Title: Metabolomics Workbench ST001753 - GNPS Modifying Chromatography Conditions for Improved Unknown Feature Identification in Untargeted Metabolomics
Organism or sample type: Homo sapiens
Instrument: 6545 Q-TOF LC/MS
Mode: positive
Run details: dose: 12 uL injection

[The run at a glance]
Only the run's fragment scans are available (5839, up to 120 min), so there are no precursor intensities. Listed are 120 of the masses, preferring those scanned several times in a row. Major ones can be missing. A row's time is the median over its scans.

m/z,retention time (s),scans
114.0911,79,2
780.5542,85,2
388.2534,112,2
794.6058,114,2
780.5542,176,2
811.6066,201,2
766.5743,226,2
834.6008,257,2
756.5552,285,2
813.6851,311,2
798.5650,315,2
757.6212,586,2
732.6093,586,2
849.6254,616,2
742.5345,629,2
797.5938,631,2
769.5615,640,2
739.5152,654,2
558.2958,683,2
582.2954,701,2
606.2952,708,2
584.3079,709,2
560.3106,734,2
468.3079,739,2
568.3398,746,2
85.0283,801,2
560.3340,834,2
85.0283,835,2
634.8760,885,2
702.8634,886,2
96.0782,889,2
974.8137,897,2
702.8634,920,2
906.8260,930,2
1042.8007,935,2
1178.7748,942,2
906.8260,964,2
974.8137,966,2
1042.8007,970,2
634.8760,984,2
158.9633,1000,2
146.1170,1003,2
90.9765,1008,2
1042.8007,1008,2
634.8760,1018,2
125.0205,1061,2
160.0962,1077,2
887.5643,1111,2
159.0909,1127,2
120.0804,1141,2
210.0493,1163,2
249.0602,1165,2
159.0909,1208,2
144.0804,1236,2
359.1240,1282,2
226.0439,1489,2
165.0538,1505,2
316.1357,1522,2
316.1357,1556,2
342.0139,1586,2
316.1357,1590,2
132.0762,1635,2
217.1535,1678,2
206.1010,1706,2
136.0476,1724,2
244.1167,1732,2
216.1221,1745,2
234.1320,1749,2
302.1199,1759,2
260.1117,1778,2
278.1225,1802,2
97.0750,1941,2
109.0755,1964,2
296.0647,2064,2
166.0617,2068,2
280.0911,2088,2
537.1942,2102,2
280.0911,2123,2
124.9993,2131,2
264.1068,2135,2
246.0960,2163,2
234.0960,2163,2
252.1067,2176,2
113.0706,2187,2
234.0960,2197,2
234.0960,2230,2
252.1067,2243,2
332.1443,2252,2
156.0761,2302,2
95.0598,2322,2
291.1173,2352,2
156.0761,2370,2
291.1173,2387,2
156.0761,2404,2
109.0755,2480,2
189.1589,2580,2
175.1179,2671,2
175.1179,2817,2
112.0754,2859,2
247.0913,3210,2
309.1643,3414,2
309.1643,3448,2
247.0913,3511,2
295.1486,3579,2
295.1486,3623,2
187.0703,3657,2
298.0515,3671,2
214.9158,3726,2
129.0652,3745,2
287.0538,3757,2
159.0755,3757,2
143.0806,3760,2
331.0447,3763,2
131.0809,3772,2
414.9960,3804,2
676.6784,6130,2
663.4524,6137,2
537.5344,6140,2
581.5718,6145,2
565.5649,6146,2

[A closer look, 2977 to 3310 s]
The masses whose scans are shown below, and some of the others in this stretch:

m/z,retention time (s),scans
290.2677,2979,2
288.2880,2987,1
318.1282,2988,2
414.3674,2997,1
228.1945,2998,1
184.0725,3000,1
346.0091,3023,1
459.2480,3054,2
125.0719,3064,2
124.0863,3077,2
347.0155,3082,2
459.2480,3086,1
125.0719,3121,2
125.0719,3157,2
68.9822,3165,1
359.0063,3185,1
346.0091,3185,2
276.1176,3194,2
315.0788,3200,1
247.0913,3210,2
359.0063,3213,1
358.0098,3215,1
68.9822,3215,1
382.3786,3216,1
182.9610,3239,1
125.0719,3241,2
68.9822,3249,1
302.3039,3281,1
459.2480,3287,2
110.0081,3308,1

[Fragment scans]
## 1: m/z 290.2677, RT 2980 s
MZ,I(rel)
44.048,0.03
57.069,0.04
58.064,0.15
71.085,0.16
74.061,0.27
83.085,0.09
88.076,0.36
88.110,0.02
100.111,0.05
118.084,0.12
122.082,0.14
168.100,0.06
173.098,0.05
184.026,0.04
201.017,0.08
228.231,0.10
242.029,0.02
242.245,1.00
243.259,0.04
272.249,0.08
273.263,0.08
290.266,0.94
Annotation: Fragments with one fitting formula: 122.082 C4H12NO3+, 100.111 C6H14N+, 88.076 C4H10NO+, 83.085 C6H11+, 74.061 C3H8NO+, 71.085 C5H11+, 58.064 C3H8N+. No confident formula. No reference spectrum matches.

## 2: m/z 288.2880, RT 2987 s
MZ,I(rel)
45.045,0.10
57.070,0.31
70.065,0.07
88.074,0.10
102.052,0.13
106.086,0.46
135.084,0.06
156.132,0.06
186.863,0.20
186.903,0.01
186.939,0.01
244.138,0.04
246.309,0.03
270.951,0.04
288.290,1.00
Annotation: The ion is C17H38NO2+. (p = 0.94).
Ranked candidates for C17H34O2 [M+NH4]+:
- 0.29 Methyl hexadecanoate, CCCCCCCCCCCCCCCC(=O)OC
- 0.09 FA 17:0, CCCCCCCCCCCCCCCCC(=O)O
- 0.62 other
Peaks:
- 57.070 C4H9+
- 70.065 C4H8N+
- 106.086 C4H12NO2+
- 288.290 precursor

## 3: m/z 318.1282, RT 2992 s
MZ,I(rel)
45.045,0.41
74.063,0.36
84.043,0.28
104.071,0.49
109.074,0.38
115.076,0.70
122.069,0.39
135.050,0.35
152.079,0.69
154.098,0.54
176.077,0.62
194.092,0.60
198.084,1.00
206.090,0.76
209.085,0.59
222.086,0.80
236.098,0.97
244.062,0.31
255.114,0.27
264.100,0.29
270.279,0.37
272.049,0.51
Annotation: Tentative composition C12H20N3O7+. This scan alone may not settle the call. (p = 0.71).
Peaks:
- 104.071 C4H10NO2+
- 115.076 C6H11O2+
- 154.098 C7H12N3O+
- 194.092 C9H12N3O2+
- 222.086 C10H12N3O3+

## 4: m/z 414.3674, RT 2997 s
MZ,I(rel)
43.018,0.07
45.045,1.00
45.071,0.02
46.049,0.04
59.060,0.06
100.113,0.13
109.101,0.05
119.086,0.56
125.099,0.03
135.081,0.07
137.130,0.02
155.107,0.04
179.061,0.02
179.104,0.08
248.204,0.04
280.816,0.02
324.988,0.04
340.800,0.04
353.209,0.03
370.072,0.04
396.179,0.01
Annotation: Fragments with one fitting formula: 119.086 C9H11+, 109.101 C8H13+, 100.113 C6H14N+, 59.060 C2H7N2+, 43.018 C2H3O+. Formula candidates: C23H48N3O3+ 0.45. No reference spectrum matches.

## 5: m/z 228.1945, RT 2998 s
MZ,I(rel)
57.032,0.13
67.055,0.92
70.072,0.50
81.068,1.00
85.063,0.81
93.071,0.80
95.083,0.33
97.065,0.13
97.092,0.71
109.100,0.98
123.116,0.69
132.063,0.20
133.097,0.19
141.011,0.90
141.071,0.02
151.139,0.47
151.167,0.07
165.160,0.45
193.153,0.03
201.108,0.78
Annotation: Tentative composition C13H26NO2+. Some main peaks are unassigned, so the spectrum may be mixed.

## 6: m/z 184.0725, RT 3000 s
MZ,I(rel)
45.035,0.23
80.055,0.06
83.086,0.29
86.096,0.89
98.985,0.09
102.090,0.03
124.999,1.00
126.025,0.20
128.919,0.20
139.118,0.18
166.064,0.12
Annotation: Likely Phosphocholine, C[N+](C)(C)CCOP(=O)([O-])O (C5H15NO4P, [M]+). This scan alone may not settle the call. (p = 0.88).
Ranked candidates for C5H14NO4P [M]+:
- 0.88 Phosphocholine, C[N+](C)(C)CCOP(=O)([O-])O
- 0.12 other
Peaks:
- 45.035 C2H5O+
- 86.096 C5H12N+ (loss of H3PO4)
- 124.999 C2H6O4P+ (loss of C3H9N)

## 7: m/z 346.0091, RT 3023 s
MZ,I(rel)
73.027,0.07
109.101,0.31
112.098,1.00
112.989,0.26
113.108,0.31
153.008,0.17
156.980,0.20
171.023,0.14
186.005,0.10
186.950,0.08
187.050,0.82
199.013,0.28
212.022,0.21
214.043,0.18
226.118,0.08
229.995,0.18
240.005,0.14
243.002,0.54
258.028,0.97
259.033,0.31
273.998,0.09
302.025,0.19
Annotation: Fragments with one fitting formula: 113.108 C6H13N2+, 109.101 C8H13+. No confident formula. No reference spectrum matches.

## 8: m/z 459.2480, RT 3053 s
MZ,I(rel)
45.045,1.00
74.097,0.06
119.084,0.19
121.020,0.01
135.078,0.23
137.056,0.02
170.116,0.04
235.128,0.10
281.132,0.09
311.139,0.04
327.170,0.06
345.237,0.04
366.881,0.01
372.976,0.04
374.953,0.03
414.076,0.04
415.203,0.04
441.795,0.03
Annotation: Tentative composition C21H41NaO7P+. Another ion of the same compound would help confirm this. Some main peaks are unassigned, so the spectrum may be mixed.

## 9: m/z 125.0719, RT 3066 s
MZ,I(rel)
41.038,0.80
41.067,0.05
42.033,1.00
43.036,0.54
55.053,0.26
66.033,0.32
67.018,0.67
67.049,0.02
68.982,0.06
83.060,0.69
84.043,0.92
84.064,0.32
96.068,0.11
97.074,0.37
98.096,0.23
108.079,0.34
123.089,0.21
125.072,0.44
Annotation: Fragments with one fitting formula: 83.060 C4H7N2+, 67.018 C4H3O+, 55.053 C4H7+, 42.033 C2H4N+, 41.038 C3H5+. No confident formula. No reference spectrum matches.

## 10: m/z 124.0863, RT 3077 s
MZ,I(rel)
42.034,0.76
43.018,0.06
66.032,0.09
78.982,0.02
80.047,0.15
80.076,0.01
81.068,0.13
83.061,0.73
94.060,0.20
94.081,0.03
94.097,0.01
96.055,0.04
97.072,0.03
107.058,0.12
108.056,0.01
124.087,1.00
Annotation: The ion is C6H10N3+. This scan alone may not settle the call. (p = 0.98).
Peaks:
- 42.034 C2H4N+ (loss of C4H6N2)
- 83.061 C4H7N2+ (loss of C2H3N)
- 96.055 C4H6N3+ (loss of C2H4)
- 124.087 precursor

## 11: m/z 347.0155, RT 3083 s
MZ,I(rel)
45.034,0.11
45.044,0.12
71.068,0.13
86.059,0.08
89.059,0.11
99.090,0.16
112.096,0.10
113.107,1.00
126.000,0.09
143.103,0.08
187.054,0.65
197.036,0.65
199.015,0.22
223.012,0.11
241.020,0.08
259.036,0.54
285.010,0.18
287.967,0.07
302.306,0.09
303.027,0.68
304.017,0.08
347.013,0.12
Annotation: Mass differences fit CO2 to 303.027. Fragments with one fitting formula: 113.107 C6H13N2+, 89.059 C4H9O2+, 45.034 C2H5O+. Formula candidates: C9H14N2NaO7P2+ 0.09. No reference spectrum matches.

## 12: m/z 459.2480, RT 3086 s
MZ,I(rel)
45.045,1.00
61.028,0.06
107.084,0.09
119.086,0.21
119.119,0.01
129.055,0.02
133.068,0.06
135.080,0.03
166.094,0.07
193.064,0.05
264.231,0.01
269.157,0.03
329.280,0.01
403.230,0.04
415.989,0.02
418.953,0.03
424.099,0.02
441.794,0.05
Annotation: Fragments with one fitting formula: 119.086 C9H11+, 61.028 C2H5O2+. No confident formula. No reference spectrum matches.

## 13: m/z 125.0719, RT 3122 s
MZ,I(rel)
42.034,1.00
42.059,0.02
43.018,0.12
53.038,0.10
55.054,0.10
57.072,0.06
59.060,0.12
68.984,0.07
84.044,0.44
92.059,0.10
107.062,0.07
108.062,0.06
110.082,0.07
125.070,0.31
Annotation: Fragments with one fitting formula: 84.044 C4H6NO+, 59.060 C2H7N2+, 55.054 C4H7+, 53.038 C4H5+, 43.018 C2H3O+, 42.034 C2H4N+. No confident formula. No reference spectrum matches.

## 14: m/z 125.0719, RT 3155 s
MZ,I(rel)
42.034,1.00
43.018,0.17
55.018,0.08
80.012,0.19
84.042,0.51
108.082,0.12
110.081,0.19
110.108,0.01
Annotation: Fragments with one fitting formula: 55.018 C3H3O+, 43.018 C2H3O+, 42.034 C2H4N+. No confident formula. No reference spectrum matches.

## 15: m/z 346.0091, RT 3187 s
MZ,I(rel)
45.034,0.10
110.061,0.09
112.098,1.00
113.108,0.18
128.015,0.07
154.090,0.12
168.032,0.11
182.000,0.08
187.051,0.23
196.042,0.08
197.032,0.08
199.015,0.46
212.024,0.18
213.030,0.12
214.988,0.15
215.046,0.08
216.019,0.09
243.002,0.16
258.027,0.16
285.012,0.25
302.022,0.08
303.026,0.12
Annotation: Fragments with one fitting formula: 113.108 C6H13N2+, 110.061 C6H8NO+, 45.034 C2H5O+. No confident formula. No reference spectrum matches.

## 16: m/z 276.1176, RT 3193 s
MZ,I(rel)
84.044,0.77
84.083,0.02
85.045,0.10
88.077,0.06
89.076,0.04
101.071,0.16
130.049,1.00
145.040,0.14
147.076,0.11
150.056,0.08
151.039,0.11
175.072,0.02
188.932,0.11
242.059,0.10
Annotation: The ion is C10H18N3O6+. (p = 1.00). Likely class: Carboxylic acids and derivatives.
Peaks:
- 84.044 C4H6NO+
- 101.071 C4H9N2O+
- 130.049 C5H8NO3+
- 145.040 C8H5N2O+
- 147.076 C5H11N2O3+
- 151.039 C8H7O3+

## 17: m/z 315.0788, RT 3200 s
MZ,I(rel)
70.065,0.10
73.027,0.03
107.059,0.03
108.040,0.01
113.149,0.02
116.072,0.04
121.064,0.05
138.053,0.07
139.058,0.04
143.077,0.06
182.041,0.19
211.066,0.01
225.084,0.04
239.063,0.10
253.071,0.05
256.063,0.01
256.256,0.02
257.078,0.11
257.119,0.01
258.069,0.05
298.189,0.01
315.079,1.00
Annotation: C10H16N2O8, seen as [M+Na]+; assigned to EDTA, O=C(O)CN(CCN(CC(=O)O)CC(=O)O)CC(=O)O. (p = 0.91). Likely class: Carboxylic acids and derivatives.
Ranked candidates for C10H16N2O8 [M+Na]+:
- 0.91 EDTA, O=C(O)CN(CCN(CC(=O)O)CC(=O)O)CC(=O)O
- 0.09 other
Peaks:
- 70.065 C4H8N+
- 73.027 C3H5O2+
- 107.059 C4H8N2Na+
- 121.064 C8H9O+
- 138.053 C5H9NNaO2+
- 225.084 C8H14N2NaO4+ (loss of C2H2O4)
- 239.063 C8H12N2NaO5+ (loss of C2H4O3)
- 257.078 C10H13N2O6+
- 315.079 precursor

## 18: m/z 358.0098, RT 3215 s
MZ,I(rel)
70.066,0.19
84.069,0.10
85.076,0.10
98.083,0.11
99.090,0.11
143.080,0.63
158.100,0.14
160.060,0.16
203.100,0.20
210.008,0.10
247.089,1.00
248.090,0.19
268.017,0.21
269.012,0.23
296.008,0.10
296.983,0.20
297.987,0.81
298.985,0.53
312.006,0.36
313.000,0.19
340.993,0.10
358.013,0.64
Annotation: Mass differences fit CH2O2 to 312.006. Fragments with one fitting formula: 85.076 C4H9N2+, 70.066 C4H8N+. No confident formula. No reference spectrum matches.

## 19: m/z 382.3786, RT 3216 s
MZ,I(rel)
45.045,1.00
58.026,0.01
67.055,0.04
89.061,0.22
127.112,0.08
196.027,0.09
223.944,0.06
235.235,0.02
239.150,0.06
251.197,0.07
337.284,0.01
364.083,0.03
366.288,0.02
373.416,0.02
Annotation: Fragments with one fitting formula: 127.112 C8H15O+, 89.061 C4H9O2+. Formula candidates: C23H48N3O+ 0.28. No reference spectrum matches.

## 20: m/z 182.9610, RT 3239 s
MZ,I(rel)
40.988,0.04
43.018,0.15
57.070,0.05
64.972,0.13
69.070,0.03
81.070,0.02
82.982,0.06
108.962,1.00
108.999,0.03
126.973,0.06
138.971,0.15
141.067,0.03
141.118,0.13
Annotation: Reads as inorganic or metal-containing ion. (p = 0.80)

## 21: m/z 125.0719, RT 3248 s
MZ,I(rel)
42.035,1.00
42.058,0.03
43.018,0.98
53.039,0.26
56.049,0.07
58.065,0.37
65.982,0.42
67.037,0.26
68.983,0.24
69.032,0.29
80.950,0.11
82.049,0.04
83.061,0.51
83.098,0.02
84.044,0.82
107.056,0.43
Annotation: Mass differences fit C2H2O to 83.061. Fragments with one fitting formula: 84.044 C4H6NO+, 83.061 C4H7N2+, 58.065 C3H8N+, 56.049 C3H6N+, 53.039 C4H5+, 43.018 C2H3O+, 42.035 C2H4N+. No confident formula. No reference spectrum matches.

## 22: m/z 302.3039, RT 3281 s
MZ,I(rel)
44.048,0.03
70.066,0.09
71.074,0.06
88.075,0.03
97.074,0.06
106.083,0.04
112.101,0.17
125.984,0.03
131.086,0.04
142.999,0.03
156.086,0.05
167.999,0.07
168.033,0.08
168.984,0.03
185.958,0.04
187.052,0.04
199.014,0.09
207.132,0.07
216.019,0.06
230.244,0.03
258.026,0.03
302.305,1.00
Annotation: Tentative composition C18H40NO2+.

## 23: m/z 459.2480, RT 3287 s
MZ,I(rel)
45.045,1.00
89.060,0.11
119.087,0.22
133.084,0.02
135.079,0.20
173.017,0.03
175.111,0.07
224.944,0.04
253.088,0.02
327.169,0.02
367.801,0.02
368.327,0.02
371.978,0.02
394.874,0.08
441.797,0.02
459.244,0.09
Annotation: Tentative composition C26H31N6O2+. The call may need more than this one scan. (p = 0.58).
Peaks:
- 135.079 C7H9N3+•
- 175.111 C12H15O+

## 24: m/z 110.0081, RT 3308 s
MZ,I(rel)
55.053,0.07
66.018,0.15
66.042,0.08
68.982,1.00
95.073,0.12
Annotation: Mass differences fit CO2 to 66.018. No confident formula. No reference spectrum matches.

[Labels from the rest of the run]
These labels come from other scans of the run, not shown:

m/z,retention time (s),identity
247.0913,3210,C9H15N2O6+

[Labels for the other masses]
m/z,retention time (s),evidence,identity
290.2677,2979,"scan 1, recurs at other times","unassigned (perhaps background, or a peak's tail)"
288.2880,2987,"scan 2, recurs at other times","C17H38NO2+ (perhaps background, or a peak's tail)"
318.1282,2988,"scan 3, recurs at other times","tentatively C12H20N3O7+ (perhaps background, or a peak's tail)"
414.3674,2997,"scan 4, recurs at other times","unassigned (perhaps background, or a peak's tail)"
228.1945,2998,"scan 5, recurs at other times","tentatively C13H26NO2+ (the spectrum may be mixed) (perhaps background, or a peak's tail)"
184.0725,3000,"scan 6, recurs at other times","likely Phosphocholine, C5H15NO4P [M]+ (perhaps background, or a peak's tail)"
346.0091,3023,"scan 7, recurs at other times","unassigned (perhaps background, or a peak's tail)"
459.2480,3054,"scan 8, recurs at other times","tentatively C21H41NaO7P+ (the spectrum may be mixed) (perhaps background, or a peak's tail)"
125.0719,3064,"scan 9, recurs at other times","unassigned (perhaps background, or a peak's tail)"
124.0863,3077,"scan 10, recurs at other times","probably C6H10N3+ (perhaps background, or a peak's tail)"
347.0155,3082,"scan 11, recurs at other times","unassigned (perhaps background, or a peak's tail)"
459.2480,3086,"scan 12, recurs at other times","unassigned (perhaps background, or a peak's tail)"
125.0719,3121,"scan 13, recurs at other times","unassigned (perhaps background, or a peak's tail)"
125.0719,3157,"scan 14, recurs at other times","unassigned (perhaps background, or a peak's tail)"
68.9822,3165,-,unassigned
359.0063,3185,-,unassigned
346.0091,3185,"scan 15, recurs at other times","unassigned (perhaps background, or a peak's tail)"
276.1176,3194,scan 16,C10H18N3O6+
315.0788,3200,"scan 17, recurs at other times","EDTA, C10H16N2O8 [M+Na]+, usually a lab contaminant (perhaps background, or a peak's tail)"
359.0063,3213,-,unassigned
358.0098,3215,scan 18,unassigned
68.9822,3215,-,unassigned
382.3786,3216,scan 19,unassigned
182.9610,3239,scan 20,probably an inorganic or metal-containing ion
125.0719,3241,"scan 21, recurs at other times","unassigned (perhaps background, or a peak's tail)"
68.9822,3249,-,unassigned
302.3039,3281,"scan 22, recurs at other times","tentatively C18H40NO2+ (perhaps background, or a peak's tail)"
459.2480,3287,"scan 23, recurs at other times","tentatively C26H31N6O2+ (perhaps background, or a peak's tail)"
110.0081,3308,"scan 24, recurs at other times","unassigned (perhaps background, or a peak's tail)"